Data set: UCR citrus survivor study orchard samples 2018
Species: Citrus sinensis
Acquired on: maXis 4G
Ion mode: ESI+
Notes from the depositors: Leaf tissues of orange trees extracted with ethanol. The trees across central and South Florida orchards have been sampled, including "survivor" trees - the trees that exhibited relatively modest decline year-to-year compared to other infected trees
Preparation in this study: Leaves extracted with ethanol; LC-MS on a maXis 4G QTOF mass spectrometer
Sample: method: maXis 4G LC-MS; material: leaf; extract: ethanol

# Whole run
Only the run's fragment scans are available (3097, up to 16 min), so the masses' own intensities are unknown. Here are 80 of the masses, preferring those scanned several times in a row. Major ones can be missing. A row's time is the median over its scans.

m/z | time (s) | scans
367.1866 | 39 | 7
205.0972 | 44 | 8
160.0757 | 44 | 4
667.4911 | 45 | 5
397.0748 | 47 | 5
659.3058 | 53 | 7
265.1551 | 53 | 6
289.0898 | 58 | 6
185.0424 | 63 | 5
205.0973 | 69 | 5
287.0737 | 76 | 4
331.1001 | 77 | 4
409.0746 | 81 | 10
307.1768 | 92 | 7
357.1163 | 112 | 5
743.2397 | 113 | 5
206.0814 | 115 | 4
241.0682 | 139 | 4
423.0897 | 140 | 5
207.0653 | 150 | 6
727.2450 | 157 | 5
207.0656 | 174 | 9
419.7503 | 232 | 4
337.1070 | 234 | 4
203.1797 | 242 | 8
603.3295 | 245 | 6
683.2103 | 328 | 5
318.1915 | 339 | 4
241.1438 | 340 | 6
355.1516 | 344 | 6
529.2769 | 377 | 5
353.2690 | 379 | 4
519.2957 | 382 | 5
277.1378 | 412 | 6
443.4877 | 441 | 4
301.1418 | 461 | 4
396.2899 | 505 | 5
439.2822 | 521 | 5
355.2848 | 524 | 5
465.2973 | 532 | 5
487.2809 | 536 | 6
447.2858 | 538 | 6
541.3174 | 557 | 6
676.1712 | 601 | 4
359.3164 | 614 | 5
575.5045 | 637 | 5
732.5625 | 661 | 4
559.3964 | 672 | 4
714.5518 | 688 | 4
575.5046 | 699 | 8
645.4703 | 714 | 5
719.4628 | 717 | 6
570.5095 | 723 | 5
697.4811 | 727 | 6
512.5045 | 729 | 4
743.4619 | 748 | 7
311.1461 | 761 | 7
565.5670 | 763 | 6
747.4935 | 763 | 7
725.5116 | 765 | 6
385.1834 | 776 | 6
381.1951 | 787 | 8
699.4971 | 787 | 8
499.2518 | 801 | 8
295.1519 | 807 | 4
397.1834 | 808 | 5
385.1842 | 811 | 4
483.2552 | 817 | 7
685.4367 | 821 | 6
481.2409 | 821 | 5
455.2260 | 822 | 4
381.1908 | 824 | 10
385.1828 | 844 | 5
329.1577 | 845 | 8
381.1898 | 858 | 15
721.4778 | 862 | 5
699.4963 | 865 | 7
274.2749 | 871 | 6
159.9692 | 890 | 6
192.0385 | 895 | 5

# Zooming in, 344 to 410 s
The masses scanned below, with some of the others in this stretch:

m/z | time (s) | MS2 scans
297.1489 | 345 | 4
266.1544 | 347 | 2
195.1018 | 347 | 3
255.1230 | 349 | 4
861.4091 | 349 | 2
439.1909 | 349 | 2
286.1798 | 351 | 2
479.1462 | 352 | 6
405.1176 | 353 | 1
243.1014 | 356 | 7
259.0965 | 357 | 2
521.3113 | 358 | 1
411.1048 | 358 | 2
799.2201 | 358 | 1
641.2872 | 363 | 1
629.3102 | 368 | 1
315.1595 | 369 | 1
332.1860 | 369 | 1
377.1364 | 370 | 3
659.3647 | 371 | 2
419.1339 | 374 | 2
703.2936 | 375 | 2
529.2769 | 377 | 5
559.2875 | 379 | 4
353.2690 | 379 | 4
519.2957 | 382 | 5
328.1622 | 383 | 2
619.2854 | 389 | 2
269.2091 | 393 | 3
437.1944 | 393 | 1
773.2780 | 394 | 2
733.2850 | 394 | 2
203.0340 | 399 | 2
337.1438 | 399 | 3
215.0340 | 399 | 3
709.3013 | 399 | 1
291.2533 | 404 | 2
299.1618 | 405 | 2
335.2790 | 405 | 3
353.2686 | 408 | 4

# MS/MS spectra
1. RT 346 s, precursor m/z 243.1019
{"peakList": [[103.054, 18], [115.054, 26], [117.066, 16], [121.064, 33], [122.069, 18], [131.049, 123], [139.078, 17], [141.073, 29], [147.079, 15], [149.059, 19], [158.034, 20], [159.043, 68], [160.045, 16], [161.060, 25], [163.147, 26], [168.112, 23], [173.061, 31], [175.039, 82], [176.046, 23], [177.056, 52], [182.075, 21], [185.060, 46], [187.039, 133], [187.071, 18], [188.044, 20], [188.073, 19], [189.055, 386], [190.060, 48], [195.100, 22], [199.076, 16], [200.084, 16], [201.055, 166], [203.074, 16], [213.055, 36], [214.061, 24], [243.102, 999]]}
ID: Ion formula C15H15O3+; adduct and structure open. Likely class: Coumarins and derivatives.
Peak formulas, by exact mass:
  103.054: C8H7+ loss of C7H8O3
  115.054: C9H7+ loss of C6H8O3
  121.064: C8H9O+ loss of C7H6O2
  131.049: C9H7O+ loss of C6H8O2
  159.043: C10H7O2+ loss of C5H8O
  161.060: C10H9O2+ loss of C5H6O
  175.039: C10H7O3+ loss of C5H8
  185.060: C12H9O2+ loss of C3H6O
  187.039: C11H7O3+ loss of C4H8
  189.055: C11H9O3+ loss of C4H6
  201.055: C12H9O3+ loss of C3H6
  213.055: C13H9O3+ loss of C2H6
  243.102: C15H15O3+ precursor

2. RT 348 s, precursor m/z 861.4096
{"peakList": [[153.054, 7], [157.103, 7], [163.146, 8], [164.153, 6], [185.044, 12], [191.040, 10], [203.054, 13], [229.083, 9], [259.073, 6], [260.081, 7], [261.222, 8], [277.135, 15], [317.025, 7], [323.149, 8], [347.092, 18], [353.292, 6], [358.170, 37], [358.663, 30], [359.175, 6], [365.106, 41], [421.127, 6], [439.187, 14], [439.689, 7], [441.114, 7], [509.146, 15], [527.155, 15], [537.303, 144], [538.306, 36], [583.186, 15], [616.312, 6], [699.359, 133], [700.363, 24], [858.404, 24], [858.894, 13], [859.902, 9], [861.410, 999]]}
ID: Ion formula C39H66NaO19+; adduct and structure open.
Peak formulas, by exact mass:
  185.044: C8H9O5+
  203.054: C8H11O6+
  229.083: C12H14NaO3+
  261.222: C18H29O+
  323.149: C17H23O6+
  347.092: C21H15O5+
  365.106: C12H22NaO11+
  509.146: C18H30NaO15+
  537.303: C27H46NaO9+
  861.410: C39H66NaO19+ precursor

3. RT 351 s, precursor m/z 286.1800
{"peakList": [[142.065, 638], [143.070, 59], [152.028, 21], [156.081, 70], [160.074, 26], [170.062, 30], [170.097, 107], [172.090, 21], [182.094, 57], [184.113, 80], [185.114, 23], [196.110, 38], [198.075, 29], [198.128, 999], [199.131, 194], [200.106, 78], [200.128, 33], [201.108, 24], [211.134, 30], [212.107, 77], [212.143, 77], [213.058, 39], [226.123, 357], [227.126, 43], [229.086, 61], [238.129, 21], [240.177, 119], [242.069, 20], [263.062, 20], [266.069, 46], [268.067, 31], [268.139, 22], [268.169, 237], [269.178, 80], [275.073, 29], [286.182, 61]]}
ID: Likely formula C18H23NO2 ([M+H]+, ion C18H24NO2+).
Peak formulas, by exact mass:
  142.065: C10H8N+ loss of C8H16O2
  156.081: C11H10N+ loss of C7H14O2
  198.128: C14H16N+ loss of C4H8O2
  212.107: C14H14NO+ loss of C4H10O
  212.143: C15H18N+ loss of C3H6O2
  226.123: C15H16NO+ loss of C3H8O
  268.169: C18H22NO+ loss of H2O
  286.182: C18H24NO2+ precursor

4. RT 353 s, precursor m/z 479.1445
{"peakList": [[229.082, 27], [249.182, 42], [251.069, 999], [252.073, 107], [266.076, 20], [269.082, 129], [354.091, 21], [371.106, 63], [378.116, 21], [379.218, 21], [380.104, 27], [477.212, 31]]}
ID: Ion formula C28H24NaO6+; adduct and structure open.
Peak formulas, by exact mass:
  251.069: C16H11O3+
  269.082: C16H13O4+
  371.106: C27H15O2+

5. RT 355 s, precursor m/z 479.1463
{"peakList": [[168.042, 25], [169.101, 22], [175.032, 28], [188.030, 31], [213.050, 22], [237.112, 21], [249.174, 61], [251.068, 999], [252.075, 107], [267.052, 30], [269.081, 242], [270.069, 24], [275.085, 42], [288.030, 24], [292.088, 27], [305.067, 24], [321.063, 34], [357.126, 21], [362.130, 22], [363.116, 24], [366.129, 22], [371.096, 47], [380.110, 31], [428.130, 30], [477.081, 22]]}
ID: Ion formula C28H24NaO6+; adduct and structure open.
Peak formulas, by exact mass:
  251.068: C14H12NaO3+
  252.075: C14H13NaO3+•
  269.081: C16H13O4+

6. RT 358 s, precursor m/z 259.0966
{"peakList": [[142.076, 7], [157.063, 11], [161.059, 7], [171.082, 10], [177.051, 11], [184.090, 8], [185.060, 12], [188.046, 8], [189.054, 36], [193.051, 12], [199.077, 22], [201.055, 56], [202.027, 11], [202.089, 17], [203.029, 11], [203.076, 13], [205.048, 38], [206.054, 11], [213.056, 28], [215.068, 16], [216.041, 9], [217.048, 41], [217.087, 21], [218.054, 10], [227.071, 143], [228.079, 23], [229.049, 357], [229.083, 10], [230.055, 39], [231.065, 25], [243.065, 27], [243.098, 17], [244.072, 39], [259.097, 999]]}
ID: Ion formula C15H15O4+; adduct and structure open.
Peak formulas, by exact mass:
  189.054: C11H9O3+ loss of C4H6O
  201.055: C12H9O3+ loss of C3H6O
  217.087: C13H13O3+ loss of C2H2O
  227.071: C14H11O3+ loss of CH4O
  229.049: C13H9O4+ loss of C2H6
  231.065: C13H11O4+ loss of C2H4
  243.065: C14H11O4+ loss of CH4
  244.072: C14H12O4+•
  259.097: C15H15O4+ precursor

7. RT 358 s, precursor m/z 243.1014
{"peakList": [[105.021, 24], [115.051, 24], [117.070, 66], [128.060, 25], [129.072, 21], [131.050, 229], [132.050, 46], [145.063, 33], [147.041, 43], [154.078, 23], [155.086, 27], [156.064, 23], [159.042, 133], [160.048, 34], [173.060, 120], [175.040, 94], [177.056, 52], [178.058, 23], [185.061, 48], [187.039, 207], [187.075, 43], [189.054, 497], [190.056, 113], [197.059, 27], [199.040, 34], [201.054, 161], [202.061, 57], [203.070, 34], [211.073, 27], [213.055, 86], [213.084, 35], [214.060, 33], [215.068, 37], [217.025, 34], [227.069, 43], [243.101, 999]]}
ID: Ion formula C15H15O3+; adduct and structure open.
Peak formulas, by exact mass:
  117.070: C9H9+ loss of C6H6O3
  131.050: C9H7O+ loss of C6H8O2
  155.086: C12H11+ loss of C3H4O3
  173.060: C11H9O2+ loss of C4H6O
  187.039: C11H7O3+ loss of C4H8
  187.075: C12H11O2+ loss of C3H4O
  189.054: C11H9O3+ loss of C4H6
  197.059: C13H9O2+ loss of C2H6O
  199.040: C12H7O3+ loss of C3H8
  201.054: C12H9O3+ loss of C3H6
  203.070: C12H11O3+ loss of C3H4
  213.055: C13H9O3+ loss of C2H6
  243.101: C15H15O3+ precursor

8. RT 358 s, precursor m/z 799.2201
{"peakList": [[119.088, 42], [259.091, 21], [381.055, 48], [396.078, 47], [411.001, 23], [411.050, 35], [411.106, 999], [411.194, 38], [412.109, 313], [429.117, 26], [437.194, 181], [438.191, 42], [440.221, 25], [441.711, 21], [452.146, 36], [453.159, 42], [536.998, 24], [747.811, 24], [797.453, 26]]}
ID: Ion formula C40H40NaO16+; adduct and structure open.

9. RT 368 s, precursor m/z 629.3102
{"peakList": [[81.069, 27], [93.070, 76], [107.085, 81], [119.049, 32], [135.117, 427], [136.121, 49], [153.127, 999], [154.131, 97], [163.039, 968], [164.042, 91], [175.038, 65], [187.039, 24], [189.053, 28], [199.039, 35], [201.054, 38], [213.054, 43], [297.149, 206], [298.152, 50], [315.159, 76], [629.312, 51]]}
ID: Ion formula C38H45O8+; adduct and structure open.
Peak formulas, by exact mass:
  93.070: C7H9+
  107.085: C8H11+
  135.117: C10H15+
  153.127: C10H17O+
  163.039: C9H7O3+
  175.038: C10H7O3+
  213.054: C13H9O3+
  297.149: C19H21O3+
  315.159: C19H23O4+
  629.312: C38H45O8+ precursor

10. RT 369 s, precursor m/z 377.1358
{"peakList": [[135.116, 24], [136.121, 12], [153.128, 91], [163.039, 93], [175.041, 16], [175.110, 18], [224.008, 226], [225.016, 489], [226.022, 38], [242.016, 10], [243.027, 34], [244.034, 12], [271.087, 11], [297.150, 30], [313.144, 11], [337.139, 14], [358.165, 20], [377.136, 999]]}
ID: Likely formula C21H22O5 ([M+Na]+, ion C21H22NaO5+).
Ranked candidates for C21H22O5 [M+Na]+:
  CC(=CCOc1c2occc2cc2ccc(=O)oc12)CCC1OC1(C)C, p=0.07
  Epoxybergamottin, CC(=CCOc1c2ccoc2cc2oc(=O)ccc12)CCC1OC1(C)C, p=0.07
  Lansiumarin C, C=C(C)C(O)CCC(C)=CCOc1c2occc2cc2ccc(=O)oc12, p=0.05
  CC(=CCOc1c2occc2cc2ccc(=O)oc12)CCCC1(C)CO1, p=0.03
  CC=C(COc1c2ccoc2cc2oc(=O)ccc12)CC(O)C=C(C)C, p=0.03
  something else, p=0.75
Peak formulas, by exact mass:
  135.116: C10H15+
  153.128: C10H17O+
  163.039: C9H7O3+
  225.016: C11H6NaO4+ loss of C10H16O
  243.027: C11H8NaO5+ loss of C10H14
  297.150: C19H21O3+ loss of C2HNaO2
  377.136: C21H22NaO5+ precursor

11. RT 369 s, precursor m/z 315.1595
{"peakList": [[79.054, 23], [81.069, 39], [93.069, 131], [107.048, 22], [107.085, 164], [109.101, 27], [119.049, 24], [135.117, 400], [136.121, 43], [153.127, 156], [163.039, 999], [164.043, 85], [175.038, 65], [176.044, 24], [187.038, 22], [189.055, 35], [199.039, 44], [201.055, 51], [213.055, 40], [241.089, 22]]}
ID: Likely formula C19H22O4 ([M+H]+, ion C19H23O4+).
Ranked candidates:
  CC(=CCOc1ccc2ccc(=O)oc2c1)CCC1OC1(C)C as [M+H]+, p=0.07
  Marmin, CC(=CCOc1ccc2ccc(=O)oc2c1)CCC(O)C(C)(C)O as [M+H-H2O]+, p=0.07
  C=C(C)C(O)CCC(C)=CCOc1ccc2ccc(=O)oc2c1 as [M+H]+, p=0.06
  7-(8-hydroxy-3,7-dimethylocta-2,6-dienoxy)chromen-2-one, CC(=CCCC(C)=CCOc1ccc2ccc(=O)oc2c1)CO as [M+H]+, p=0.03
  something else, p=0.77
Peak formulas, by exact mass:
  93.069: C7H9+
  107.085: C8H11+
  135.117: C10H15+ loss of C9H8O4
  153.127: C10H17O+ loss of C9H6O3
  163.039: C9H7O3+ loss of C10H16O
  175.038: C10H7O3+ loss of C9H16O
  199.039: C12H7O3+ loss of C7H16O
  201.055: C12H9O3+ loss of C7H14O

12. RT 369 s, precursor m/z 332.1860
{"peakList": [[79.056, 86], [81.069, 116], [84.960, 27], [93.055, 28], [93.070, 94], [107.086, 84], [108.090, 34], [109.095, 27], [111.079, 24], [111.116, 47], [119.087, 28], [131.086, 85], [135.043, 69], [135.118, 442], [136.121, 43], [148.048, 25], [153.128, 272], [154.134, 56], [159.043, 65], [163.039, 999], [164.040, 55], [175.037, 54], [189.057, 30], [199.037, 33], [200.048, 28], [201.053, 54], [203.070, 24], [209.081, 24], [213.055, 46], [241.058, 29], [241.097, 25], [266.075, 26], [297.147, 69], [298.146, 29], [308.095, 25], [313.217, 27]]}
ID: Appears at about the same time as scan 11, and the two masses fit one molecule, C19H22O4, as [M+H]+ there and [M+NH4]+ here. That would make the ion C19H26NO4+.
Peak formulas, by exact mass:
  81.069: C6H9+
  93.070: C7H9+
  107.086: C8H11+
  111.116: C8H15+
  131.086: C10H11+
  135.118: C10H15+ loss of C9H11NO4
  153.128: C10H17O+ loss of C9H9NO3
  163.039: C9H7O3+ loss of C10H19NO

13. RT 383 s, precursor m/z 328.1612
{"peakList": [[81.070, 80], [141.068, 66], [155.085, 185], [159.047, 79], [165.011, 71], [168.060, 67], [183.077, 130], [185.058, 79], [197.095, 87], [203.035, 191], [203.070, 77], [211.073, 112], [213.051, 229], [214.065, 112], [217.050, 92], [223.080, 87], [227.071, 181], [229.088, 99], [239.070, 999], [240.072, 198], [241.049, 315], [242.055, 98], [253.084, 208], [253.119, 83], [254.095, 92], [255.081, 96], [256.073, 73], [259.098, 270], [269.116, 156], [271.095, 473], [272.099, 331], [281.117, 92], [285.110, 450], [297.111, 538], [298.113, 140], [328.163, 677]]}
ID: Probably not a sample metabolite as such: calcium adduct ion, CaC15H30NO2S+.

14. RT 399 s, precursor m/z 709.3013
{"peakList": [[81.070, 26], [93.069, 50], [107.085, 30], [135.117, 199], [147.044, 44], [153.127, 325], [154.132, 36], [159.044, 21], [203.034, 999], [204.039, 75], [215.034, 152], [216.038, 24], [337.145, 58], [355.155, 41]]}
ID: Ion formula C42H45O10+; adduct and structure open.
Ranked candidates:
  Epoxybergamottin, CC(=CCOc1c2ccoc2cc2oc(=O)ccc12)CCC1OC1(C)C as [2M+H]+, p=0.25
  Lansiumarin C, C=C(C)C(O)CCC(C)=CCOc1c2occc2cc2ccc(=O)oc12 as [2M+H]+, p=0.13
  C=C(C)C(CCC(C)=CCOc1c2ccoc2cc2oc(=O)ccc12)OC(C)(C)C(O)CCC(C)=CCOc1c2ccoc2cc2oc(=O)ccc12 as [M+H]+, p=0.10
  CC(=CCOc1c2c(cc3occc13)OC1(C=C2)OC(CCC(C)=CCOc2c3ccoc3cc3oc(=O)ccc23)C(C)(C)O1)CCC1OC1(C)C as [M+H]+, p=0.06
  CC(=CCOc1c2occc2cc2ccc(=O)oc12)CCC1OC1(C)C as [2M+H]+, p=0.06
  something else, p=0.40
Peak formulas, by exact mass:
  93.069: C7H9+
  135.117: C10H15+
  147.044: C9H7O2+
  153.127: C10H17O+
  203.034: C11H7O4+
  215.034: C12H7O4+
  355.155: C21H23O5+

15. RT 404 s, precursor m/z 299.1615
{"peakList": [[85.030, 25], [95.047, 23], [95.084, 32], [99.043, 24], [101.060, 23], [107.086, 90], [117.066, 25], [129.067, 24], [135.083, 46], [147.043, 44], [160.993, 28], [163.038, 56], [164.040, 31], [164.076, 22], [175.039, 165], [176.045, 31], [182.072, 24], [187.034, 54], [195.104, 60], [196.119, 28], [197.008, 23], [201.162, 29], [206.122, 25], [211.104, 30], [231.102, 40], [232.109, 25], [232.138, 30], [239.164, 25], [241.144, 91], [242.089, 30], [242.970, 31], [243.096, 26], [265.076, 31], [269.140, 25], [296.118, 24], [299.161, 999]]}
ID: Ion formula probably C17H24NaO3+.

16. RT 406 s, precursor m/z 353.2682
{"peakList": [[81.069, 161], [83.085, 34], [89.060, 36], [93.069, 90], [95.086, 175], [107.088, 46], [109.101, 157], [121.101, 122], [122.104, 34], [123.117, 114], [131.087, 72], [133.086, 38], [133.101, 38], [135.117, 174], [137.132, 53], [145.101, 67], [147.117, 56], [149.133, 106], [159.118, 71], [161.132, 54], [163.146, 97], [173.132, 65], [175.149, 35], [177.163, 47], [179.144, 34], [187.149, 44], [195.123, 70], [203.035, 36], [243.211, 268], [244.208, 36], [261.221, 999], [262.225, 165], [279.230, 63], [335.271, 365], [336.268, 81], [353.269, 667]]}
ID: Likely formula C21H36O4 ([M+H]+, ion C21H37O4+).
Peak formulas, by exact mass:
  81.069: C6H9+
  95.086: C7H11+
  109.101: C8H13+
  121.101: C9H13+
  123.117: C9H15+
  135.117: C10H15+
  137.132: C10H17+
  145.101: C11H13+
  147.117: C11H15+
  149.133: C11H17+
  161.132: C12H17+ loss of C9H20O4
  173.132: C13H17+
  177.163: C13H21+ loss of C8H16O4
  243.211: C18H27+
  261.221: C18H29O+ loss of C3H8O3
  353.269: C21H37O4+ precursor

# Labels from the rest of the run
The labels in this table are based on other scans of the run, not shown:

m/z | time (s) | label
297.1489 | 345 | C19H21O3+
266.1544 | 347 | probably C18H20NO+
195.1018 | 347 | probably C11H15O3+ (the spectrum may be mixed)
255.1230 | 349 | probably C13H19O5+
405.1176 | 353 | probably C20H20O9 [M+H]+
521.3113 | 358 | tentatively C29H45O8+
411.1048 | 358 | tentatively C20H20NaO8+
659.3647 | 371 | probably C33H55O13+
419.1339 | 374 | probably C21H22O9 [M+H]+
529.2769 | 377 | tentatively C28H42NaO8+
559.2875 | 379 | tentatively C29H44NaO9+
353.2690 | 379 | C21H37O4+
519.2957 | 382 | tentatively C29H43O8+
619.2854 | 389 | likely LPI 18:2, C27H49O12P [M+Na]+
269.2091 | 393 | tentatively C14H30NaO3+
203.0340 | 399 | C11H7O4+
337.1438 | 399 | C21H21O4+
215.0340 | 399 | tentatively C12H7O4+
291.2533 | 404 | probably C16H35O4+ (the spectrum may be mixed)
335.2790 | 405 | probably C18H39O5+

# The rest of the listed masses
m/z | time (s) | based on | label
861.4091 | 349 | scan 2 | C39H66NaO19+
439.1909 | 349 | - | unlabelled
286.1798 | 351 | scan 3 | probably C18H23NO2 [M+H]+
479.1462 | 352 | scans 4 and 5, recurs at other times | C28H24NaO6+ (perhaps background, or a peak's tail)
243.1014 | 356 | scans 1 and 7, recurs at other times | C15H15O3+ (perhaps background, or a peak's tail)
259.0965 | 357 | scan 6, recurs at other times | C15H15O4+ (perhaps background, or a peak's tail)
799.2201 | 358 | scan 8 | C40H40NaO16+
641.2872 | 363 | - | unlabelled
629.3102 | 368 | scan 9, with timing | probably [2M+H]+ of the molecule that gives 315.1595 (C19H22O4)
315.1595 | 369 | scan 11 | probably C19H22O4 [M+H]+
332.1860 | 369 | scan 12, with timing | probably [M+NH4]+ of the molecule that gives 315.1595 (C19H22O4)
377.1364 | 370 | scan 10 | probably C21H22O5 [M+Na]+
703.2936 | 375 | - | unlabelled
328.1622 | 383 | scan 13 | probably a calcium adduct ion
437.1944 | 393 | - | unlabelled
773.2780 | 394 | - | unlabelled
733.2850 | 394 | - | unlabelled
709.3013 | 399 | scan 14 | C42H45O10+
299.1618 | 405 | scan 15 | tentatively C17H24NaO3+
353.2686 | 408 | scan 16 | probably C21H36O4 [M+H]+

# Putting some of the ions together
- At 369 s, 3 masses probably come from one molecule, C19H22O4: 315.1595 [M+H]+, 332.1860 [M+NH4]+ and 629.3102 [2M+H]+.